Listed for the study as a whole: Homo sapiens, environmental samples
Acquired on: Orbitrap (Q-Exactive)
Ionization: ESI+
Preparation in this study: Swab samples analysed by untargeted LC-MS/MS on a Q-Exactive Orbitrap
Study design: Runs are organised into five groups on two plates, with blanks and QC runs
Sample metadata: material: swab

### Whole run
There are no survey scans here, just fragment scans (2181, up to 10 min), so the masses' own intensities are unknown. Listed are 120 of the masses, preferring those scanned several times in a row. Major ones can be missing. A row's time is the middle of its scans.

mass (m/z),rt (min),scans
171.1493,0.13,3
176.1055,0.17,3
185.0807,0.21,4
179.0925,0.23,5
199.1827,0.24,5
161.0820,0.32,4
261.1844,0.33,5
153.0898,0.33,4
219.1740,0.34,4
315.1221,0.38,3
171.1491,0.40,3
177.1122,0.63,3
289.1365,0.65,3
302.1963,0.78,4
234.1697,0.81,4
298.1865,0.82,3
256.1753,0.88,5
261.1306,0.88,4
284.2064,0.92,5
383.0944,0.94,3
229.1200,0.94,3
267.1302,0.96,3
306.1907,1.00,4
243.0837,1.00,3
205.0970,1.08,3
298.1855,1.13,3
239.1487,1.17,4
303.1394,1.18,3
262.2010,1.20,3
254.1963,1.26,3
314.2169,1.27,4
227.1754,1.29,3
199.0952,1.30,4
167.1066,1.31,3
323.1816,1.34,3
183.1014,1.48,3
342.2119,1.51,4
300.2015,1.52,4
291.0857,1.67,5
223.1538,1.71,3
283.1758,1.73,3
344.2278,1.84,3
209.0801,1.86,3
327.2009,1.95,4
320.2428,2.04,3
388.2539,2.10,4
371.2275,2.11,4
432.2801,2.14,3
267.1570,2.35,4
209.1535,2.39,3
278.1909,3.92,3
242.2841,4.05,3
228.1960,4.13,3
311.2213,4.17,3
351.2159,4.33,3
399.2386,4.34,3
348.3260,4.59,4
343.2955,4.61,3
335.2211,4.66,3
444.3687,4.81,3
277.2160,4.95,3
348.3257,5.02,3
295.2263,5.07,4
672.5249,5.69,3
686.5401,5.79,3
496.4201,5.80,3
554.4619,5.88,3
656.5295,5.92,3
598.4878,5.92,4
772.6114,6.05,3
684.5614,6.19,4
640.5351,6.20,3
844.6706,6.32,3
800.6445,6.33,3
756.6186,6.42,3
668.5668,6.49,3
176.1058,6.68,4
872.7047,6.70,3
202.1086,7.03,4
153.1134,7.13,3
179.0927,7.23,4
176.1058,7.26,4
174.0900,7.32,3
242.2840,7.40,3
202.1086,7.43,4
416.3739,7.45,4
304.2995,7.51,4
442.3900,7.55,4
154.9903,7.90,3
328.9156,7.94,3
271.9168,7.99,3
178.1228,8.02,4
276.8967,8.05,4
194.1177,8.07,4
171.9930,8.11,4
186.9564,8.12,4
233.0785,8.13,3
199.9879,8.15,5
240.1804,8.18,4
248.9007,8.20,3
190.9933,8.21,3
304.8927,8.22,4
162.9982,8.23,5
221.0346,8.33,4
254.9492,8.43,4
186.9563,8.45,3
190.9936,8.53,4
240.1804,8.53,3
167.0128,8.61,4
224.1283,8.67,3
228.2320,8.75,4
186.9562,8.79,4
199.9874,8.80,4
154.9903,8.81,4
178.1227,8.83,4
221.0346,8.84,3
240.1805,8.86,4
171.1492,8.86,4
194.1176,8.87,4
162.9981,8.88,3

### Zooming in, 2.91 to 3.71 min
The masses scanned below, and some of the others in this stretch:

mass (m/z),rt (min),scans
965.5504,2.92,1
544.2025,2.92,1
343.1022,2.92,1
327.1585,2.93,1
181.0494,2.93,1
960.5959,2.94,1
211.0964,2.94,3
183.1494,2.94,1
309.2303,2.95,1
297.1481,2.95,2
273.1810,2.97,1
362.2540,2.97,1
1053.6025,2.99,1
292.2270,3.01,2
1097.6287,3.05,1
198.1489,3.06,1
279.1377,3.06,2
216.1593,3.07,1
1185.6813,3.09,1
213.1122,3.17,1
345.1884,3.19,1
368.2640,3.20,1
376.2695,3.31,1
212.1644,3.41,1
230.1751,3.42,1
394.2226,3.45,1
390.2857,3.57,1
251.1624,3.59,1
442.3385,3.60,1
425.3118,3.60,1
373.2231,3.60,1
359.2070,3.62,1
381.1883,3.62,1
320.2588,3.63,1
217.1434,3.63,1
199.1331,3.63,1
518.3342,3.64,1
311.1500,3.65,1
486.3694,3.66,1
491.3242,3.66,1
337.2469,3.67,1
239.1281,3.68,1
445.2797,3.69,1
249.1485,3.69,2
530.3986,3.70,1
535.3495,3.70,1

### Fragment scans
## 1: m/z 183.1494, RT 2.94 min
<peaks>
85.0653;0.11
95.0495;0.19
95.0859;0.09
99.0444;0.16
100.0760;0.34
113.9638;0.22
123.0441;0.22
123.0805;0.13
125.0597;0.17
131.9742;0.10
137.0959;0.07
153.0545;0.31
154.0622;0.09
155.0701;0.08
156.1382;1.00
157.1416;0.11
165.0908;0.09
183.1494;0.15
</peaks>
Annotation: C10H19N2O+; most likely C10H18N2O as [M+H]+. No structure assigned.
Fragment ions: 183.1494: C10H19N2O+ (precursor) | 156.1382: C9H18NO+ loss of HCN | 137.0959: C9H13O+ loss of CH6N2 | 123.0805: C8H11O+ loss of C2H8N2 | 100.0760: C5H10NO+ loss of C5H9N | 95.0859: C7H11+ loss of C3H8N2O | 95.0495: C6H7O+ loss of C4H12N2 | 85.0653: C5H9O+ loss of C5H10N2

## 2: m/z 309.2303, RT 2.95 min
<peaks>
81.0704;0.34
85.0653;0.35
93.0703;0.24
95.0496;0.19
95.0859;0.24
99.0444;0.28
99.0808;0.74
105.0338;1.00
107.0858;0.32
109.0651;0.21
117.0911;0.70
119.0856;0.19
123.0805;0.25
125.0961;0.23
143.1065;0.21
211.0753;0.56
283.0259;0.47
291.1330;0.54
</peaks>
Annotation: Fragments with one fitting formula: 119.0856 C9H11+, 109.0651 C7H9O+, 107.0858 C8H11+, 99.0808 C6H11O+, 99.0444 C5H7O2+, 95.0859 C7H11+, 95.0496 C6H7O+, 93.0703 C7H9+, 85.0653 C5H9O+, 81.0704 C6H9+. No formula scored well. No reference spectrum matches.

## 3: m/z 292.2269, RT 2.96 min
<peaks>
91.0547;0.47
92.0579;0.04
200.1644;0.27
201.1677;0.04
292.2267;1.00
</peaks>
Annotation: C18H30NO2+; most likely C18H30NO2 as [M]+. No structure assigned. Class: Benzene and substituted derivatives.
Ranked candidates for C18H30NO2 [M]+: 0.21 C[N+](C)(CCCCCCCCC(=O)O)Cc1ccccc1 (in silico) | 0.79 not listed
Fragment ions: 292.2267: C18H30NO2+ (precursor) | 200.1644: C11H22NO2+ loss of C7H8 | 91.0547: C7H7+

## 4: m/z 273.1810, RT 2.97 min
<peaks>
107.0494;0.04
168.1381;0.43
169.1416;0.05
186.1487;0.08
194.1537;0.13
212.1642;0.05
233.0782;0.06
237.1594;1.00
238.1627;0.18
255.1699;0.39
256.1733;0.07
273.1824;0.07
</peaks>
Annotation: Tentative composition C13H25N2O4+.
Fragment ions: 273.1824: C13H25N2O4+ (precursor) | 255.1699: C13H23N2O3+ loss of H2O | 237.1594: C13H21N2O2+ loss of 2 H2O | 212.1642: C12H22NO2+ loss of CH3NO2 | 194.1537: C12H20NO+ loss of CH5NO3 | 186.1487: C10H20NO2+ loss of C3H5NO2 | 168.1381: C10H18NO+ loss of C3H7NO3 | 107.0494: C7H7O+

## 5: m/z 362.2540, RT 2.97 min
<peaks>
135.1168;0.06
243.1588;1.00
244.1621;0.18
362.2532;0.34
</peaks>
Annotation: Composition C18H36NO6+; not identified further. Class: Carboxylic acids and derivatives. This scan alone may not settle the call.
Fragment ions: 362.2532: C18H36NO6+ (precursor) | 243.1588: C13H23O4+ loss of C5H13NO2 | 135.1168: C10H15+

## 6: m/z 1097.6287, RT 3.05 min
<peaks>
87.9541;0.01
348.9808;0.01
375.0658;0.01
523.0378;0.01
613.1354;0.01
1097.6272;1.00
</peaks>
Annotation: Tentative composition C48H98NaO25+. This ion alone may not settle the call.

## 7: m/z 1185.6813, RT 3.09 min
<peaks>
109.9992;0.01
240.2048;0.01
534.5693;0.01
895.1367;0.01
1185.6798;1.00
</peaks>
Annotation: Tentative composition C52H106NaO27+. This ion alone may not settle the call.

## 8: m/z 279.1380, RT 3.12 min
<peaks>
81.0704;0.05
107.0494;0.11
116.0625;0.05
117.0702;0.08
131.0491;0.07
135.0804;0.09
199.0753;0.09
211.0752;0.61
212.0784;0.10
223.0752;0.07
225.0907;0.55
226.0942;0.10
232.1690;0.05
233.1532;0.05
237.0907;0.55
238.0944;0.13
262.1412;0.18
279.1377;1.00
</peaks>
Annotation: Composition C19H19O2+; not identified further.
Fragment ions: 279.1377: C19H19O2+ (precursor) | 237.0907: C16H13O2+ loss of C3H6 | 225.0907: C15H13O2+ loss of C4H6 | 223.0752: C15H11O2+ loss of C4H8 | 211.0752: C14H11O2+ loss of C5H8 | 199.0753: C13H11O2+ loss of C6H8 | 135.0804: C9H11O+ loss of C10H8O | 131.0491: C9H7O+ loss of C10H12O | 117.0702: C9H9+ loss of C10H10O2 | 107.0494: C7H7O+ loss of C12H12O | 81.0704: C6H9+ loss of C13H10O2

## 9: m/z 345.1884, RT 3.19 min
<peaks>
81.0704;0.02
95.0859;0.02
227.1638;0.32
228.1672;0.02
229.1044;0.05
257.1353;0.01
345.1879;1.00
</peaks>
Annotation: Fragments with one fitting formula: 95.0859 C7H11+, 81.0704 C6H9+. Ranked ion formulas (unconfirmed): C15H30NaO7+, score 0.39. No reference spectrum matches.

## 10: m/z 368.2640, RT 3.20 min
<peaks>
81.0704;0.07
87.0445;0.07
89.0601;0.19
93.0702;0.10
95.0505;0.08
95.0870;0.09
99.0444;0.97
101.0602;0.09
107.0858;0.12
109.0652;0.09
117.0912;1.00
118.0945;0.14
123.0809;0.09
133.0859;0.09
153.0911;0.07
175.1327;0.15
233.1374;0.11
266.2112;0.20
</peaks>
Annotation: Ranked ion formulas (unconfirmed): C17H38NO7+, score 0.51. The first would be C17H34O7 as [M+NH4]+. Assuming C17H38NO7+: assigned product ions: 266.2112 C16H28NO2+, 175.1327 C9H19O3+, 153.0911 C9H13O2+, 123.0809 C8H11O+, 117.0912 C6H13O2+, 109.0652 C7H9O+, 107.0858 C8H11+, 101.0602 C5H9O2+, 99.0444 C5H7O2+, 93.0702 C7H9+, 89.0601 C4H9O2+, 87.0445 C4H7O2+, 81.0704 C6H9+. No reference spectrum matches.

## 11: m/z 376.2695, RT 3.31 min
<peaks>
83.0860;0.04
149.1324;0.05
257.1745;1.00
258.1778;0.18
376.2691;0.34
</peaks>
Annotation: Tentative composition C19H38NO6+. This ion alone may not settle the call.
Fragment ions: 376.2691: C19H38NO6+ (precursor) | 257.1745: C14H25O4+ loss of C5H13NO2 | 149.1324: C11H17+

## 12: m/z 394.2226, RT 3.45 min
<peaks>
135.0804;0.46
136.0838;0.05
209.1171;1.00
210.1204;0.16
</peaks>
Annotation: Formula C21H28O6, ion [M+NH4]+. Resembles Bisphenol A bis(2,3-dihydroxypropyl) ether (OCC(O)COc1ccc(C(C)(C)c2ccc(OCC(O)CO)cc2)cc1) but not peak for peak; possibly an isomer.
Fragment ions: 209.1171: C12H17O3+ loss of C9H15NO3 | 135.0804: C9H11O+

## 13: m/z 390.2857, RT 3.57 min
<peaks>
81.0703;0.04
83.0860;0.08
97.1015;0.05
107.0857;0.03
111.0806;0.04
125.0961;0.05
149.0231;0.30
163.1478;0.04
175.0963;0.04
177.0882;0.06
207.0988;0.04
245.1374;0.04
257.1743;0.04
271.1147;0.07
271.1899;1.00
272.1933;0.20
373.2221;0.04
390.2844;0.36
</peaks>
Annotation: Tentative composition C20H40NO6+. This scan alone may not settle the call.
Fragment ions: 390.2844: C20H40NO6+ (precursor) | 271.1899: C15H27O4+ loss of C5H13NO2 | 175.0963: C8H15O4+ | 149.0231: C8H5O3+ | 125.0961: C8H13O+ | 111.0806: C7H11O+ | 97.1015: C7H13+ | 83.0860: C6H11+

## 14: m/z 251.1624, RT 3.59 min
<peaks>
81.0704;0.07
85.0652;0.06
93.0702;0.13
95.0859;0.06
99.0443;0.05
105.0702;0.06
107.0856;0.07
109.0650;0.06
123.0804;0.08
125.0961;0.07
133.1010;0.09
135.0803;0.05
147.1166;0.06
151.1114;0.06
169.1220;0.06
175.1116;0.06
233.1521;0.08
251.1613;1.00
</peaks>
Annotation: Mass differences fit H2O to 233.1521. Fragments with one fitting formula: 147.1166 C11H15+, 107.0856 C8H11+, 99.0443 C5H7O2+, 95.0859 C7H11+, 85.0652 C5H9O+, 81.0704 C6H9+. Ranked ion formulas (unconfirmed): C13H24NaO3+, score 0.10. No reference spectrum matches.

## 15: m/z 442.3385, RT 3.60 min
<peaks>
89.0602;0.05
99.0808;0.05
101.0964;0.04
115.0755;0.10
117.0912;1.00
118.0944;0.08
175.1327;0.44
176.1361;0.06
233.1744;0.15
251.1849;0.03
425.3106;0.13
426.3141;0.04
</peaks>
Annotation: Likely PPG (7), CC(O)COC(C)COC(C)COC(C)COC(C)COC(C)COC(C)CO or a close isomer (C21H44O8, [M+NH4]+).
Ranked candidates for C21H44O8 [M+NH4]+: 0.43 PPG (7), CC(O)COC(C)COC(C)COC(C)COC(C)COC(C)COC(C)CO | 0.10 OCCCOCCCOCCCOCCCOCCCOCCCOCCCO | 0.07 CC(O)COCC(C)OCC(C)OCC(C)OCC(C)OCC(C)OCC(C)O | 0.40 not listed
Fragment ions: 425.3106: C21H45O8+ loss of NH3 | 233.1744: C12H25O4+ | 175.1327: C9H19O3+ | 117.0912: C6H13O2+ | 115.0755: C6H11O2+ | 99.0808: C6H11O+ | 89.0602: C4H9O2+

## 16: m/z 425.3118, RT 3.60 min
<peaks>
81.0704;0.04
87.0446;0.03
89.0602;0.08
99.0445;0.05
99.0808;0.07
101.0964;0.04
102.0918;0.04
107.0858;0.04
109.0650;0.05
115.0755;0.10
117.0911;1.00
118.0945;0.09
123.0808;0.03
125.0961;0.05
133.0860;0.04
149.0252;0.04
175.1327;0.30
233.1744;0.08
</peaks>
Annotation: Appears at about the same time as scan 15, and together they fit one molecule, C21H44O8, as [M+NH4]+ there and [M+H]+ here. Likely PPG (7), CC(O)COC(C)COC(C)COC(C)COC(C)COC(C)COC(C)CO or a close isomer (C21H44O8, [M+H]+). Class: Organooxygen compounds.
Ranked candidates for C21H44O8 [M+H]+: 0.34 PPG (7), CC(O)COC(C)COC(C)COC(C)COC(C)COC(C)COC(C)CO | 0.05 OCCCOCCCOCCCOCCCOCCCOCCCOCCCO | 0.04 CC(O)COCC(C)OCC(C)OCC(C)OCC(C)OCC(C)OCC(C)O | 0.57 not listed
Fragment ions: 233.1744: C12H25O4+ loss of C9H20O4 | 175.1327: C9H19O3+ | 125.0961: C8H13O+ | 117.0911: C6H13O2+ | 115.0755: C6H11O2+ | 109.0650: C7H9O+ | 107.0858: C8H11+ | 101.0964: C6H13O+ | 99.0808: C6H11O+ | 99.0445: C5H7O2+ | 89.0602: C4H9O2+ | 81.0704: C6H9+

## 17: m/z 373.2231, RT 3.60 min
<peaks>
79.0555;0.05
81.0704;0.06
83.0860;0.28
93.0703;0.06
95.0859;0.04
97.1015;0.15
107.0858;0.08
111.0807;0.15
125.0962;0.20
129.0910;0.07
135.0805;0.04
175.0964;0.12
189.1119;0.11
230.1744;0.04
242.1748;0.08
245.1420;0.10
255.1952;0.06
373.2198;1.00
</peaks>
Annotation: Fragments with one fitting formula: 111.0807 C7H11O+, 107.0858 C8H11+, 97.1015 C7H13+, 95.0859 C7H11+, 93.0703 C7H9+, 83.0860 C6H11+, 81.0704 C6H9+. Ranked ion formulas (unconfirmed): C20H29N4O3+, score 0.49. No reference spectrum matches.

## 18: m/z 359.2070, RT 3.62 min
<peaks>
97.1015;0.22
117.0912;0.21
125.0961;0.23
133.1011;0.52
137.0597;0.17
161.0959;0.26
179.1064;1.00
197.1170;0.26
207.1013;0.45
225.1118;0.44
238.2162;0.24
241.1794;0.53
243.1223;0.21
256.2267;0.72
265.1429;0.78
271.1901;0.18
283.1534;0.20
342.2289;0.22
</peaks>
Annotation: Fragments with one fitting formula: 97.1015 C7H13+. No formula scored well. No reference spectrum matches.

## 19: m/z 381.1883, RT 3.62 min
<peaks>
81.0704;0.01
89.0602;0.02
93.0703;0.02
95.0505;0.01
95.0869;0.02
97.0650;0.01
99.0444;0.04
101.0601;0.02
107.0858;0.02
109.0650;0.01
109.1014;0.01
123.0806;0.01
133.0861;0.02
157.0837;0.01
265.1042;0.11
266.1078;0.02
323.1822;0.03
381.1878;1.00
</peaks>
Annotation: Tentative composition C18H30NaO7+.
Fragment ions: 381.1878: C18H30NaO7+ (precursor) | 323.1822: C16H28NaO5+ loss of C2H2O2 | 265.1042: C12H18NaO5+ loss of C6H12O2 | 157.0837: C6H14NaO3+ | 123.0806: C8H11O+ | 109.1014: C8H13+ | 109.0650: C7H9O+ | 107.0858: C8H11+ | 101.0601: C5H9O2+ | 99.0444: C5H7O2+ | 97.0650: C6H9O+ | 93.0703: C7H9+ | 89.0602: C4H9O2+ | 81.0704: C6H9+

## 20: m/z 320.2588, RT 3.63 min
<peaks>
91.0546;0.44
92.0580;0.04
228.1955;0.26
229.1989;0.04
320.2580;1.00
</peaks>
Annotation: C20H34NO2+; most likely C20H34NO2 as [M]+. No structure assigned. Class: Benzene and substituted derivatives.
Ranked candidates for C20H34NO2 [M]+: 0.16 C[N+](C)(CCCCCCCCCCC(=O)O)Cc1ccccc1 (in silico) | 0.84 not listed
Fragment ions: 320.2580: C20H34NO2+ (precursor) | 228.1955: C13H26NO2+ loss of C7H8 | 91.0546: C7H7+

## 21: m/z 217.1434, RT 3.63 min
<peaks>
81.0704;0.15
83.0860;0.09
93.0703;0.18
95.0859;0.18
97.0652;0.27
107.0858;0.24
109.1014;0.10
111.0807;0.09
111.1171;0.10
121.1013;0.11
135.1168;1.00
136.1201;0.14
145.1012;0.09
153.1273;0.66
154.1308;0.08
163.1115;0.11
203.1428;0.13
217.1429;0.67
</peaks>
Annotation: [M+H]+ of C11H20O4, probably Undecanedioic acid, O=C(O)CCCCCCCCCC(=O)O. Class: Fatty Acyls.
Ranked candidates for C11H20O4 [M+H]+: 0.76 Undecanedioic acid, O=C(O)CCCCCCCCCC(=O)O | 0.24 not listed
Fragment ions: 217.1429: C11H21O4+ (precursor) | 163.1115: C11H15O+ loss of 3 H2O | 153.1273: C10H17O+ loss of CH2O2 + H2O | 145.1012: C11H13+ | 135.1168: C10H15+ | 121.1013: C9H13+ | 111.1171: C8H15+ loss of C3H6O4 | 111.0807: C7H11O+ loss of C4H10O3 | 109.1014: C8H13+ loss of C3H8O4 | 107.0858: C8H11+ | 97.0652: C6H9O+ loss of C5H12O3 | 95.0859: C7H11+ loss of C4H10O4 | 93.0703: C7H9+ | 83.0860: C6H11+ loss of C5H10O4 | 81.0704: C6H9+ loss of C5H12O4

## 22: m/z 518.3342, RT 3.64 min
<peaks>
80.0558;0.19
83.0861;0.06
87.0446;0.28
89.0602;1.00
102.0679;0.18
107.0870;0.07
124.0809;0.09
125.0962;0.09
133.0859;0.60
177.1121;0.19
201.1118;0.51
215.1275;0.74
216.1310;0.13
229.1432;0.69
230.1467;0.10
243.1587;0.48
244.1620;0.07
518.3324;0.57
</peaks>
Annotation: Fragments with one fitting formula: 89.0602 C4H9O2+, 87.0446 C4H7O2+, 83.0861 C6H11+. No formula scored well. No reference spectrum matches.

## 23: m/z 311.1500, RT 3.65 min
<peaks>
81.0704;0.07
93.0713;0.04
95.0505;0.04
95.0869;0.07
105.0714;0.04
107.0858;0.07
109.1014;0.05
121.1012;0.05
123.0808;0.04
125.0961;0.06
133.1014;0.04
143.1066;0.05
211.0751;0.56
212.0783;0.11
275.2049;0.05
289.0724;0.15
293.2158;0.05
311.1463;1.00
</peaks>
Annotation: Fragments with one fitting formula: 123.0808 C8H11O+, 121.1012 C9H13+, 109.1014 C8H13+, 107.0858 C8H11+, 81.0704 C6H9+. No formula scored well. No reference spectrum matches.

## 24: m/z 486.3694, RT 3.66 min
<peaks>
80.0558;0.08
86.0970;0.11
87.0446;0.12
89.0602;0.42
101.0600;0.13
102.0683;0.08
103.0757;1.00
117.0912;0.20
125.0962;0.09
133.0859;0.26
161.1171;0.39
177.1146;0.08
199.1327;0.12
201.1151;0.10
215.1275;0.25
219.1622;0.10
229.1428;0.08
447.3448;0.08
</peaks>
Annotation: Fragments with one fitting formula: 103.0757 C5H11O2+, 101.0600 C5H9O2+, 89.0602 C4H9O2+, 87.0446 C4H7O2+, 86.0970 C5H12N+. No formula scored well. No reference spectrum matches.

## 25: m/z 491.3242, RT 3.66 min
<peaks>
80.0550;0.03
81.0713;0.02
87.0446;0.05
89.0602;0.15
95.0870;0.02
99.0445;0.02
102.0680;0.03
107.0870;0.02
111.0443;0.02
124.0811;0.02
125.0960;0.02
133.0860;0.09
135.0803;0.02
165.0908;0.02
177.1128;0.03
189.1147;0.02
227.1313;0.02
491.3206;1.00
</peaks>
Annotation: Fragments with one fitting formula: 111.0443 C6H7O2+, 99.0445 C5H7O2+, 89.0602 C4H9O2+, 87.0446 C4H7O2+. No formula scored well. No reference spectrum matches.

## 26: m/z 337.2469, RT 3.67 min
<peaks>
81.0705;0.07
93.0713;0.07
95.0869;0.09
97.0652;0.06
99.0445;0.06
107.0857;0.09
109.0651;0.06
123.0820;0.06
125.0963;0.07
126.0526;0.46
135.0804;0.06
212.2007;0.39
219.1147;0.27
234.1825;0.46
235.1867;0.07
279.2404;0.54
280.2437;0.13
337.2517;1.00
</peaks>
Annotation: Fragments with one fitting formula: 109.0651 C7H9O+, 107.0857 C8H11+, 99.0445 C5H7O2+, 97.0652 C6H9O+, 81.0705 C6H9+. No formula scored well. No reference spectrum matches.

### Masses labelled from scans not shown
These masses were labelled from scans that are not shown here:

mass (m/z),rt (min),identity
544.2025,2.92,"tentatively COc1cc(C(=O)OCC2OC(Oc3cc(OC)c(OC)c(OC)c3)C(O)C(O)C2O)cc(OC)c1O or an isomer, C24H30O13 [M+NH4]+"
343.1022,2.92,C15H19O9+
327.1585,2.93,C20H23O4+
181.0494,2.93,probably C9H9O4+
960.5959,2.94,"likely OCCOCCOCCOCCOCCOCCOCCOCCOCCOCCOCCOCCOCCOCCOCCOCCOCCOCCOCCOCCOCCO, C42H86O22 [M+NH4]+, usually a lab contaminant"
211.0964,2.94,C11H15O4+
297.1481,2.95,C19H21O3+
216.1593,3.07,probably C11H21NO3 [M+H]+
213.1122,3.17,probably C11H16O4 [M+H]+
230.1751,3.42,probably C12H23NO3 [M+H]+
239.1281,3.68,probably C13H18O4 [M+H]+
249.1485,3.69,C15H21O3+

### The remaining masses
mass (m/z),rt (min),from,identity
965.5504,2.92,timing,"probably [M+Na]+ of the molecule that gives 960.5959 (C42H86O22), usually a lab contaminant"
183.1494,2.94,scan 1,probably C10H18N2O [M+H]+
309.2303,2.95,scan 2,no label
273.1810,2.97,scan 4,tentatively C13H25N2O4+
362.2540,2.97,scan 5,probably C18H36NO6+
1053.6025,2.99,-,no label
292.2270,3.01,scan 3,probably C18H30NO2 [M]+
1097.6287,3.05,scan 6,tentatively C48H98NaO25+
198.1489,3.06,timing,probably [M+H-H2O]+ of the molecule that gives 216.1593 (C11H21NO3)
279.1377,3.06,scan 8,C19H19O2+
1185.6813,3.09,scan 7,tentatively C52H106NaO27+
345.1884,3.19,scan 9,no label
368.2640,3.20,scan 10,no label
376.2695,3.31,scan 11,tentatively C19H38NO6+
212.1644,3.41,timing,probably [M+H-H2O]+ of the molecule that gives 230.1751 (C12H23NO3)
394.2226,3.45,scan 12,"tentatively Bisphenol A bis(2,3-dihydroxypropyl) ether or an isomer, C21H28O6 [M+NH4]+, usually a lab contaminant"
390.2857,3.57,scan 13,tentatively C20H40NO6+
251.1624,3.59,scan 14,no label
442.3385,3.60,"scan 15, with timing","probably [M+NH4]+ of the molecule that gives 425.3118 (likely PPG (7) or an isomer), usually a lab contaminant"
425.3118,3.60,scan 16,"likely PPG (7) or an isomer, C21H44O8 [M+H]+, usually a lab contaminant"
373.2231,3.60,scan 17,no label
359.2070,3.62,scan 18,no label
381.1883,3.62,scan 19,tentatively C18H30NaO7+
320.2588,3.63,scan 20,probably C20H34NO2 [M]+
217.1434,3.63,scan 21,"likely Undecanedioic acid, C11H20O4 [M+H]+"
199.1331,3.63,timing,probably [M+H-H2O]+ of the molecule that gives 217.1434 (likely Undecanedioic acid)
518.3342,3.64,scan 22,no label
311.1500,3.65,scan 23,no label
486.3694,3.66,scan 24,no label
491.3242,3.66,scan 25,no label
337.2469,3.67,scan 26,no label
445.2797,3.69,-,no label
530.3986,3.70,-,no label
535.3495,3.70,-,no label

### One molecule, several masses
- At 2.94 min, 2 masses probably come from one molecule, likely OCCOCCOCCOCCOCCOCCOCCOCCOCCOCCOCCOCCOCCOCCOCCOCCOCCOCCOCCOCCOCCO (C42H86O22), usually a lab contaminant: 960.5959 [M+NH4]+ and 965.5504 [M+Na]+.
- At 3.07 min, 2 masses probably come from one molecule, C11H21NO3: 216.1593 [M+H]+ and 198.1489 [M+H-H2O]+.
- At 3.42 min, 2 masses probably come from one molecule, C12H23NO3: 230.1751 [M+H]+ and 212.1644 [M+H-H2O]+.
- At 3.60 min, 2 masses probably come from one molecule, likely PPG (7) or an isomer (C21H44O8), usually a lab contaminant: 425.3118 [M+H]+ and 442.3385 [M+NH4]+.
- At 3.63 min, 2 masses probably come from one molecule, likely Undecanedioic acid (C11H20O4): 217.1434 [M+H]+ and 199.1331 [M+H-H2O]+.